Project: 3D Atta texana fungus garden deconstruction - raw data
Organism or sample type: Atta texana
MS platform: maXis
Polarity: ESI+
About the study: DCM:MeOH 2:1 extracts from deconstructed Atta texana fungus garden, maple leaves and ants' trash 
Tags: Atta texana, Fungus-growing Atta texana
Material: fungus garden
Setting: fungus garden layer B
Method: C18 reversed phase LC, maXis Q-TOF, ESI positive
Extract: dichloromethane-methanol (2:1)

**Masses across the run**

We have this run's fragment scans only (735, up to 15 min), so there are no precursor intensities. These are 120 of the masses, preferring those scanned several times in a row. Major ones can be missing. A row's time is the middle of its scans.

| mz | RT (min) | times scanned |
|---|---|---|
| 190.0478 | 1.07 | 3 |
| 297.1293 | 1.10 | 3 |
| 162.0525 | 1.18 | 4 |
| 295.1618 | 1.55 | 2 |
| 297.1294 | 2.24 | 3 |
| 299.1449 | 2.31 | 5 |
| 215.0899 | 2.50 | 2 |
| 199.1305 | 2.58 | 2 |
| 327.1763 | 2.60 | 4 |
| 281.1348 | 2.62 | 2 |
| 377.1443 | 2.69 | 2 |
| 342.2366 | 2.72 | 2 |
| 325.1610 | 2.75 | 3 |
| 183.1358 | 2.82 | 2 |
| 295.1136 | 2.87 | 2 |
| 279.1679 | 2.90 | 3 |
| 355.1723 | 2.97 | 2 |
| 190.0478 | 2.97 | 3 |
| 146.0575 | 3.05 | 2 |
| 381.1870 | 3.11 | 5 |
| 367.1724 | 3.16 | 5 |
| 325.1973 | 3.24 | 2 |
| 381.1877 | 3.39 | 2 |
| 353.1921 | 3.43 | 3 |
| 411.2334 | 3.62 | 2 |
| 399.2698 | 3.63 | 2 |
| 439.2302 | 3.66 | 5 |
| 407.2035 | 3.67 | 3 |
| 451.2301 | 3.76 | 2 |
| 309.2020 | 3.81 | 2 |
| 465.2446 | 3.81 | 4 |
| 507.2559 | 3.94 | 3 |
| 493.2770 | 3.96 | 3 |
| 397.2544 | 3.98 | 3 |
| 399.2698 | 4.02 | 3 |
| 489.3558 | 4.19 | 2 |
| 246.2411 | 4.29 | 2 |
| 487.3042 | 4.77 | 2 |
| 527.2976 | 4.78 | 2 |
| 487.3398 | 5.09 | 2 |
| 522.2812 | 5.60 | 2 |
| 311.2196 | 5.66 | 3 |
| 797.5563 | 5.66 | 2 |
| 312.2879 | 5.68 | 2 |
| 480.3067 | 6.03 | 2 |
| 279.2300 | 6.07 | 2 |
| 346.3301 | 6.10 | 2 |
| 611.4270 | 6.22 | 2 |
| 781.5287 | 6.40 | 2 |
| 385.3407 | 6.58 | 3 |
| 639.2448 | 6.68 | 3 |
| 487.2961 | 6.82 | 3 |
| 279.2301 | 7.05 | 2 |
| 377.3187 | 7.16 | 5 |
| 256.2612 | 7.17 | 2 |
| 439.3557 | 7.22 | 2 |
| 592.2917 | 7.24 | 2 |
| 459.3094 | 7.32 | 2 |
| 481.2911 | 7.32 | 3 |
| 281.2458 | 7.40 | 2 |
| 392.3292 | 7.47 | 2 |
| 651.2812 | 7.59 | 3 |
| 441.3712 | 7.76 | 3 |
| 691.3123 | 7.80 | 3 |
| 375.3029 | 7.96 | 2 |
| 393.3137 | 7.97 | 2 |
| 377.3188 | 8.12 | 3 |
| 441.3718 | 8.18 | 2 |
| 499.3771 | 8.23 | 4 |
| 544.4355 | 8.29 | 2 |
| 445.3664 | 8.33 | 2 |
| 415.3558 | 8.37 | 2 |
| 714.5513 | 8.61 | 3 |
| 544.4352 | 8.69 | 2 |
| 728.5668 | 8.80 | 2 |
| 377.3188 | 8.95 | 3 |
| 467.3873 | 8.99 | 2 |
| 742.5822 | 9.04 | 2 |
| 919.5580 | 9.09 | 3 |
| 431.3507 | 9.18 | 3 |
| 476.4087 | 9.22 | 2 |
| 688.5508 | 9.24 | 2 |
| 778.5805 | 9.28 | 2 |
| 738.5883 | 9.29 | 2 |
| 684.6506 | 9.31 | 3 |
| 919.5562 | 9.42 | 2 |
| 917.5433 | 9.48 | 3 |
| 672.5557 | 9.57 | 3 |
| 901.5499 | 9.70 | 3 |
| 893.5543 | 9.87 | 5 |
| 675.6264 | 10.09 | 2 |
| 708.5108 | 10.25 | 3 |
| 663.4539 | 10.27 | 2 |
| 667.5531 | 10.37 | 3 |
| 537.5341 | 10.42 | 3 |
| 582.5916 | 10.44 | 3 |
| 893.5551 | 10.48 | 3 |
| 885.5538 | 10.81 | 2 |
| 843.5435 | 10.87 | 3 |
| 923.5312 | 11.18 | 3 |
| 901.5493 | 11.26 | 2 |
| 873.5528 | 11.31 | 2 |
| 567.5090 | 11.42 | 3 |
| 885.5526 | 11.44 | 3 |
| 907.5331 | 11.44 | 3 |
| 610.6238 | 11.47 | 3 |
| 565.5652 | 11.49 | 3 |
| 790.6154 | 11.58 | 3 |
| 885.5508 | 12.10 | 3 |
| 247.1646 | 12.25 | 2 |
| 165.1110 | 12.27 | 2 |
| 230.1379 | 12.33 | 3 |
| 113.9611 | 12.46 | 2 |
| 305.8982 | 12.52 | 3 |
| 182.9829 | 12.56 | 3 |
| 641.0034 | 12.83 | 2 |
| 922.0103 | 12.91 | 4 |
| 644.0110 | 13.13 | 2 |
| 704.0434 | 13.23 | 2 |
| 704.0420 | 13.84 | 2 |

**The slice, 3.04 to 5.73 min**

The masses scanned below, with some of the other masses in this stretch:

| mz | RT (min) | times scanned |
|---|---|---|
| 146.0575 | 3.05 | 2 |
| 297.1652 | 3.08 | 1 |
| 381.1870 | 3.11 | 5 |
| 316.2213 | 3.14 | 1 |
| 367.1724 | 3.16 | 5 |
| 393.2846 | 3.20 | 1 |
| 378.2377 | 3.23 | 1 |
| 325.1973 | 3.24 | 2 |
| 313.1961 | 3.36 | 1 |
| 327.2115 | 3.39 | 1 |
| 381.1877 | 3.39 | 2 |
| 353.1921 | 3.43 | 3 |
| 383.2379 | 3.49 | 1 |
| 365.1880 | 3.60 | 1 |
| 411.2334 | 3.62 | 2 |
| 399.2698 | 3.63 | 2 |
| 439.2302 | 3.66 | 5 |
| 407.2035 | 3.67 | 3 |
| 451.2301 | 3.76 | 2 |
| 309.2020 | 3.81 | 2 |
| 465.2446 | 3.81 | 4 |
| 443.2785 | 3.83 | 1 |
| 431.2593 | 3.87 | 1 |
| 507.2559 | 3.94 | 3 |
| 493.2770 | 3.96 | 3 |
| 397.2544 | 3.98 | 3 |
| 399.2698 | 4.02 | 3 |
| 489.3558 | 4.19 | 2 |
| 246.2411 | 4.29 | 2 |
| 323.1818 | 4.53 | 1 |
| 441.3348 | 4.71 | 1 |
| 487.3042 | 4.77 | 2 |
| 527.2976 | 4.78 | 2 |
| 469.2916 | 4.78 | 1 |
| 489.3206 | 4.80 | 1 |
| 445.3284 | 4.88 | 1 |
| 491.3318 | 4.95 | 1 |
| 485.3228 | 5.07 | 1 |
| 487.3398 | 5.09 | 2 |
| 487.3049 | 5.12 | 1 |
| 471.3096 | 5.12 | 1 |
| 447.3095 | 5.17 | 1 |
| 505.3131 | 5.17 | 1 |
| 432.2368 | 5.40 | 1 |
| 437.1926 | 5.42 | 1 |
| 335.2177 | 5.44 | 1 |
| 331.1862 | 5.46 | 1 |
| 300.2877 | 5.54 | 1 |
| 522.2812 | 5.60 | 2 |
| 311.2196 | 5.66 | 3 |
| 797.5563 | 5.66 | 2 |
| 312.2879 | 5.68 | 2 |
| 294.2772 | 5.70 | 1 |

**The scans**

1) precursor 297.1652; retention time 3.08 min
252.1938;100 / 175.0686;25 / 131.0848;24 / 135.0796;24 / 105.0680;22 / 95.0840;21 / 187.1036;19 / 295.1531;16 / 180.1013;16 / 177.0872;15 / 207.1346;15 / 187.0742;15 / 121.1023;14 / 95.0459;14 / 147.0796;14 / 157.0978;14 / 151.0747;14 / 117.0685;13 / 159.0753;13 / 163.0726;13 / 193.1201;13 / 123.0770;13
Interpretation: Fragments with one fitting formula: 131.0848 C10H11+.

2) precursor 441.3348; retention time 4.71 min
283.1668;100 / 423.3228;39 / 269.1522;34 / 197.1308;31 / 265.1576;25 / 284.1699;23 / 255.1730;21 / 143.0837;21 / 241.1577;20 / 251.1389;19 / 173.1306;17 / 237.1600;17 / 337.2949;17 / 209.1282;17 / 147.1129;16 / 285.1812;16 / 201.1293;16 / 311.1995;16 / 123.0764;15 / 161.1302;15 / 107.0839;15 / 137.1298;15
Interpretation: Ion formula probably C29H45O3+. This scan alone may not settle the call. Much of the strong signal is not assigned to this ion.

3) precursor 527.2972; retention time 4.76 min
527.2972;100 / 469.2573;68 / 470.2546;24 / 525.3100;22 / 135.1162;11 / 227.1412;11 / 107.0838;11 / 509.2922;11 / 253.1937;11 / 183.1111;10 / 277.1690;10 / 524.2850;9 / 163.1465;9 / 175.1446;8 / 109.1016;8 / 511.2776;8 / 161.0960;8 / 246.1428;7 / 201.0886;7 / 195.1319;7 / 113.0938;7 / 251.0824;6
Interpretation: Ion formula probably C29H44NaO7+.

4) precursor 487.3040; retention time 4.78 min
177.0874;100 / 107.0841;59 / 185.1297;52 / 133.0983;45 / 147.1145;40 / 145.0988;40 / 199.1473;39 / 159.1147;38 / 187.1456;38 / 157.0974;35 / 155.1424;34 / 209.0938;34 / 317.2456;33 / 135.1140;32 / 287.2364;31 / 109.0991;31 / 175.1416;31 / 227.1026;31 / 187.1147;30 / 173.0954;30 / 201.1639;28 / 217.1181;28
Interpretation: The ion is C29H43O6+. This scan alone may not settle the call. Much of the strong signal is not assigned to this ion.

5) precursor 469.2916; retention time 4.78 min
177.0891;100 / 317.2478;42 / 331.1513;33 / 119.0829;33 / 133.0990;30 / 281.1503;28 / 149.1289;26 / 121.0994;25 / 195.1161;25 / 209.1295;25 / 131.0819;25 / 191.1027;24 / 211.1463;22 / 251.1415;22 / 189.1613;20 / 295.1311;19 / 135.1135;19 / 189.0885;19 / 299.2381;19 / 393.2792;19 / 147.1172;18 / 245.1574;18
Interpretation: Ion formula probably C29H41O5+. This scan alone may not settle the call. Much of the strong signal is not assigned to this ion.

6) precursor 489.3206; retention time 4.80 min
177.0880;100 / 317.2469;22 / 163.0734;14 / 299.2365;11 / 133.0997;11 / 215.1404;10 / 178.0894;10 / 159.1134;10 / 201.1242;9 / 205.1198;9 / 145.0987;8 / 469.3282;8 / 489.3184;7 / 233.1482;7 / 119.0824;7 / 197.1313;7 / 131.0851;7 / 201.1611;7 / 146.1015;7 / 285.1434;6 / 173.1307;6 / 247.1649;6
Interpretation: Ion formula probably C29H45O6+. This scan alone may not settle the call. Much of the strong signal is not assigned to this ion.

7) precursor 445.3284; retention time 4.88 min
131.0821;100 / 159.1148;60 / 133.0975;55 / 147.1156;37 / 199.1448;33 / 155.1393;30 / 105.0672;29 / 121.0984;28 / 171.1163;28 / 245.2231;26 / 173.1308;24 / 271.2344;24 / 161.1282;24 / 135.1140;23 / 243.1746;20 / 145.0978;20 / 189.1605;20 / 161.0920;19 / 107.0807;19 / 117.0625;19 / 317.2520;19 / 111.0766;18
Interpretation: Ion formula probably C28H45O4+. This scan alone may not settle the call. Much of the strong signal is not assigned to this ion.

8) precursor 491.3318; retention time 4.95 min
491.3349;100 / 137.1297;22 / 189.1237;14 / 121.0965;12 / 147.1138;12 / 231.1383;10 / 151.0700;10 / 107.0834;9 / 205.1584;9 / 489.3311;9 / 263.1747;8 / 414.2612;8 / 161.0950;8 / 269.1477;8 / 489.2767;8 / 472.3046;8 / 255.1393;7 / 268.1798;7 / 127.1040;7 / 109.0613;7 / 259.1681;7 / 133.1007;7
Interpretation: Ion formula probably C27H48NaO6+. This scan alone may not settle the call.

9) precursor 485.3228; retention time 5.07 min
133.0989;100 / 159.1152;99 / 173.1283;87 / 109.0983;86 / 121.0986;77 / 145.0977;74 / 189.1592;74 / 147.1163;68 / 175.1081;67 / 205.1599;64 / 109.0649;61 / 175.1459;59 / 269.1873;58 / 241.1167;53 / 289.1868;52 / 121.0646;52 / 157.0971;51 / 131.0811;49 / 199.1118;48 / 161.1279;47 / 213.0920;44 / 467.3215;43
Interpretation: The ion is C30H45O5+. This scan alone may not settle the call. Much of the strong signal is not assigned to this ion.

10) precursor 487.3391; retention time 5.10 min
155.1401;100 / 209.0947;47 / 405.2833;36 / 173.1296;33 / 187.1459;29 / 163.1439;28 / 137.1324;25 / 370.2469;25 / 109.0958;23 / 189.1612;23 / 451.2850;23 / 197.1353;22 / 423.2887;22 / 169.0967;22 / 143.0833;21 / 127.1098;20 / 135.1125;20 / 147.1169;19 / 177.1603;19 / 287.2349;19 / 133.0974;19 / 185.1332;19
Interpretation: The ion is C30H47O5+. This scan alone may not settle the call. Much of the strong signal is not assigned to this ion.

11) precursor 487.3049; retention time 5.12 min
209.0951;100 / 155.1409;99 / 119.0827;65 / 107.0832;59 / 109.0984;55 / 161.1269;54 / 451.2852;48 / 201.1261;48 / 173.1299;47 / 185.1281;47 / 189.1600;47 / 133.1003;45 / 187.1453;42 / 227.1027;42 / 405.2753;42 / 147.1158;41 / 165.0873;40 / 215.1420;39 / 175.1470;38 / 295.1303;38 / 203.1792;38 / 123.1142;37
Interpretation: Ion formula probably C29H43O6+. Much of the strong signal is not assigned to this ion.

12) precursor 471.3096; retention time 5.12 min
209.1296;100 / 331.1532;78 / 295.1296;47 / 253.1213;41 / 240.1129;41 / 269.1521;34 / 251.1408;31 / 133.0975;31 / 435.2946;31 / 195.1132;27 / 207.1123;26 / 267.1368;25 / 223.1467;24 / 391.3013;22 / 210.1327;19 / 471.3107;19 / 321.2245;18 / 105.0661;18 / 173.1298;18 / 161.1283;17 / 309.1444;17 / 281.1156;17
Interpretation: The ion is C29H43O5+. This scan alone may not settle the call. Much of the strong signal is not assigned to this ion.

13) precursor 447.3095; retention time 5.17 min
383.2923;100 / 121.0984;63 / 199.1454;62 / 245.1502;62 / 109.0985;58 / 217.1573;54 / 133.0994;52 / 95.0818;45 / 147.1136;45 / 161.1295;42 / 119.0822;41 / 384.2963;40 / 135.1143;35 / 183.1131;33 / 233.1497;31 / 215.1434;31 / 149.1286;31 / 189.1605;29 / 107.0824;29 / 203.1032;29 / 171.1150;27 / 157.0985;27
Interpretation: The ion is C27H43O5+. This scan alone may not settle the call. Much of the strong signal is not assigned to this ion.

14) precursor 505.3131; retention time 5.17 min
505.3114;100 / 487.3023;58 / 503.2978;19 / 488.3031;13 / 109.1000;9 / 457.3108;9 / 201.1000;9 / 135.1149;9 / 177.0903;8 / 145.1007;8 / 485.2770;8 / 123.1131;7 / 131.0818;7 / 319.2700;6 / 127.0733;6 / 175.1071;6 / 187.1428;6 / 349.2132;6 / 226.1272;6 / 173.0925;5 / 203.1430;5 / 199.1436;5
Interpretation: Ion formula probably C27H46NaO7+.

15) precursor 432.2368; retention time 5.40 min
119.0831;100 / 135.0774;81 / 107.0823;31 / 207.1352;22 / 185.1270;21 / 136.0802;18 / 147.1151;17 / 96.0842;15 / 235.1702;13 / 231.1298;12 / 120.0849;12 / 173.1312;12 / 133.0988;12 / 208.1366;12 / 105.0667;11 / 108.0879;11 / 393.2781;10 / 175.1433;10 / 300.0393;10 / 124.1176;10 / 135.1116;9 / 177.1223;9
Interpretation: The ion is C24H34NO6+. This scan alone may not settle the call. Much of the strong signal is not assigned to this ion.

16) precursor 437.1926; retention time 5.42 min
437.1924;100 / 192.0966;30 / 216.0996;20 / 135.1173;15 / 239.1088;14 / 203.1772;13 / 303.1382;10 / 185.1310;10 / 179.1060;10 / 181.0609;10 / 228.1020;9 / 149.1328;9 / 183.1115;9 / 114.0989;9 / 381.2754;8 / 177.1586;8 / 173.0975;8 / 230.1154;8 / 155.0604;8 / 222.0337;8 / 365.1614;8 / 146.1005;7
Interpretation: Ion formula probably C24H30NaO6+. This scan alone may not settle the call.

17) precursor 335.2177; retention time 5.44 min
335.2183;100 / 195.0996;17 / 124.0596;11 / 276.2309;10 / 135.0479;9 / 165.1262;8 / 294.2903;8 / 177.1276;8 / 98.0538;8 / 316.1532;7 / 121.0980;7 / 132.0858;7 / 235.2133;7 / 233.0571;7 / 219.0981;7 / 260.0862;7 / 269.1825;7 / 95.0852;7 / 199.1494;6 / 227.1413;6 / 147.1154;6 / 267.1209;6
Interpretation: Ion formula probably C18H32NaO4+. This scan alone may not settle the call.

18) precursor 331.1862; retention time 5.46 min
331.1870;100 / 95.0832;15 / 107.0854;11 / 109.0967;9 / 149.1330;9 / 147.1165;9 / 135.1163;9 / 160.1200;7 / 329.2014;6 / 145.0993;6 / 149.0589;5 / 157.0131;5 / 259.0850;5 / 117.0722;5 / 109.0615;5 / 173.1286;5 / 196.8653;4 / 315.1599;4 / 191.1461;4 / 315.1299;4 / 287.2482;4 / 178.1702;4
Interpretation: Ion formula probably C18H28NaO4+. This scan alone may not settle the call.

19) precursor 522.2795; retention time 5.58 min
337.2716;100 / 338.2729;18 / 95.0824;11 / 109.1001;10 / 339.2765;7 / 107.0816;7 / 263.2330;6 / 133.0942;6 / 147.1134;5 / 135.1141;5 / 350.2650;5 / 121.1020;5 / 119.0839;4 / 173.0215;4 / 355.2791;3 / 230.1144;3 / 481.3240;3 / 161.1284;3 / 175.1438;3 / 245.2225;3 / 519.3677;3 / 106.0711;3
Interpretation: The ion is C24H45NO9P+. This scan alone may not settle the call.

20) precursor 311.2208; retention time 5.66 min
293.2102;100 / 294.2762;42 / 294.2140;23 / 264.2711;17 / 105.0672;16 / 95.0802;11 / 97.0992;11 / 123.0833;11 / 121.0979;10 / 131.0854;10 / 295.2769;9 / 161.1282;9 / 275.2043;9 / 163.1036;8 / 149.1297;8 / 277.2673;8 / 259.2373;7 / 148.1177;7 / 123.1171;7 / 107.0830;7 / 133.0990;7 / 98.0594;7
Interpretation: The ion is C18H31O4+. Much of the strong signal is not assigned to this ion.

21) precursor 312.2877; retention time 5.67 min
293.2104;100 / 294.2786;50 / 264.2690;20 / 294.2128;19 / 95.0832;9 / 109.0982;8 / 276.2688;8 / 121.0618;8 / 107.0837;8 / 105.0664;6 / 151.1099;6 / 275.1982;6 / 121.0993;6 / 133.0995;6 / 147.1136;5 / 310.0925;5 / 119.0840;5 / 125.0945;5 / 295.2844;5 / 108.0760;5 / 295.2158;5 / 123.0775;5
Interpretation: The ion is C19H38NO2+. Much of the strong signal is not assigned to this ion.

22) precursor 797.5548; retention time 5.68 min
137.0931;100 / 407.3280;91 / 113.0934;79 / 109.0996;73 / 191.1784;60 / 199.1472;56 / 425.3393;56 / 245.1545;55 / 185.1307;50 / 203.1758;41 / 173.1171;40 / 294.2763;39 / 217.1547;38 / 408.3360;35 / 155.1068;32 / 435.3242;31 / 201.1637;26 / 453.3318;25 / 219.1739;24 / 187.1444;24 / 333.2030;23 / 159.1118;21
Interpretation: Fragments with one fitting formula: 173.1171 C9H17O3+, 155.1068 C9H15O2+.

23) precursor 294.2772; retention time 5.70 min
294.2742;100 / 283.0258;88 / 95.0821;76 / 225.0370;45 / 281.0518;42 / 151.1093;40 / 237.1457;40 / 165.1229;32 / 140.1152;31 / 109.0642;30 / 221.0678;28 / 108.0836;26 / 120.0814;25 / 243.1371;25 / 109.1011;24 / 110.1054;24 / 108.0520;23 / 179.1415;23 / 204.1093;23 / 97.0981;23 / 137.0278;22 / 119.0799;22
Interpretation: The ion is C19H36NO+. This scan alone may not settle the call.

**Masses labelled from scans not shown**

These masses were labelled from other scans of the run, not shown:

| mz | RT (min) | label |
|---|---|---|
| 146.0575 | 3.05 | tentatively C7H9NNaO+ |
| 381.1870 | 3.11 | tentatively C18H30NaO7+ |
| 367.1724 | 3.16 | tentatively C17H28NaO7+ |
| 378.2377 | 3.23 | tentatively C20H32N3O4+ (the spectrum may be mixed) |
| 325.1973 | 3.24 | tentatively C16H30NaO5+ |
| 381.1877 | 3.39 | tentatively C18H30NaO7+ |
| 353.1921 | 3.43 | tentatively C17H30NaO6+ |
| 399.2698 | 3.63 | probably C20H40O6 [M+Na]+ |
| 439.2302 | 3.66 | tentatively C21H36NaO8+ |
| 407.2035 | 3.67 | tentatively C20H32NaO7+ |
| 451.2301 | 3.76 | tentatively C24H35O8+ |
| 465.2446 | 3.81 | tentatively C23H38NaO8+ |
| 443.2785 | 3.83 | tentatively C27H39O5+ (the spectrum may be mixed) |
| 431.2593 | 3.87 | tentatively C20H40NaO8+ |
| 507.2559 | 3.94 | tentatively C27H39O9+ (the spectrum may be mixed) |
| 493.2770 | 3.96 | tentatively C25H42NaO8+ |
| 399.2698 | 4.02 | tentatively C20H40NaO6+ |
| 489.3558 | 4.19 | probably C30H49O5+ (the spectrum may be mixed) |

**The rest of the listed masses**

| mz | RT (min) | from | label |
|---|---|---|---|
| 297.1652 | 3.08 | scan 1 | unknown |
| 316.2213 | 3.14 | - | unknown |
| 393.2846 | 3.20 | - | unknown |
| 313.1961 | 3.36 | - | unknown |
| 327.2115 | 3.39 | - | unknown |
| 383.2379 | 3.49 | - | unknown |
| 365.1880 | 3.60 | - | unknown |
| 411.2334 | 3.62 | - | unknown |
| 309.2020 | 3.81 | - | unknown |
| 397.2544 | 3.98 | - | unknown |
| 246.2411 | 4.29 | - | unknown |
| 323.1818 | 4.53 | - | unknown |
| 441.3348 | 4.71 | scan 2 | tentatively C29H45O3+ (the spectrum may be mixed) |
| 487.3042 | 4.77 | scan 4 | probably C29H43O6+ (the spectrum may be mixed) |
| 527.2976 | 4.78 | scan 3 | tentatively C29H44NaO7+ |
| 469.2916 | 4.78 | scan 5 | tentatively C29H41O5+ (the spectrum may be mixed) |
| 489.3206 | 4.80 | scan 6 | tentatively C29H45O6+ (the spectrum may be mixed) |
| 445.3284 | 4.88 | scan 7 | tentatively C28H45O4+ (the spectrum may be mixed) |
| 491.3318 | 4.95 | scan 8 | tentatively C27H48NaO6+ |
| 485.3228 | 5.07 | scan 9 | probably C30H45O5+ (the spectrum may be mixed) |
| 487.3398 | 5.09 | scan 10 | probably C30H47O5+ (the spectrum may be mixed) |
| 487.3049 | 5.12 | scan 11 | tentatively C29H43O6+ (the spectrum may be mixed) |
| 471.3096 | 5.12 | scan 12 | probably C29H43O5+ (the spectrum may be mixed) |
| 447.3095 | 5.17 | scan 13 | probably C27H43O5+ (the spectrum may be mixed) |
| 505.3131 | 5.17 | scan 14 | tentatively C27H46NaO7+ |
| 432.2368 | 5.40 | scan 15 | probably C24H34NO6+ (the spectrum may be mixed) |
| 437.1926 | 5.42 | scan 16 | tentatively C24H30NaO6+ |
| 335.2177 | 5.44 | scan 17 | tentatively C18H32NaO4+ |
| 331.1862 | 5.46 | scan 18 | tentatively C18H28NaO4+ |
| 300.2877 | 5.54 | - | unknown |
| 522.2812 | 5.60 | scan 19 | probably C24H45NO9P+ |
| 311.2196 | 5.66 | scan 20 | probably C18H31O4+ (the spectrum may be mixed) |
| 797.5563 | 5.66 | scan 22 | unknown |
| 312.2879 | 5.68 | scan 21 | probably C19H38NO2+ (the spectrum may be mixed) |
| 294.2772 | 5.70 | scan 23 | probably C19H36NO+ |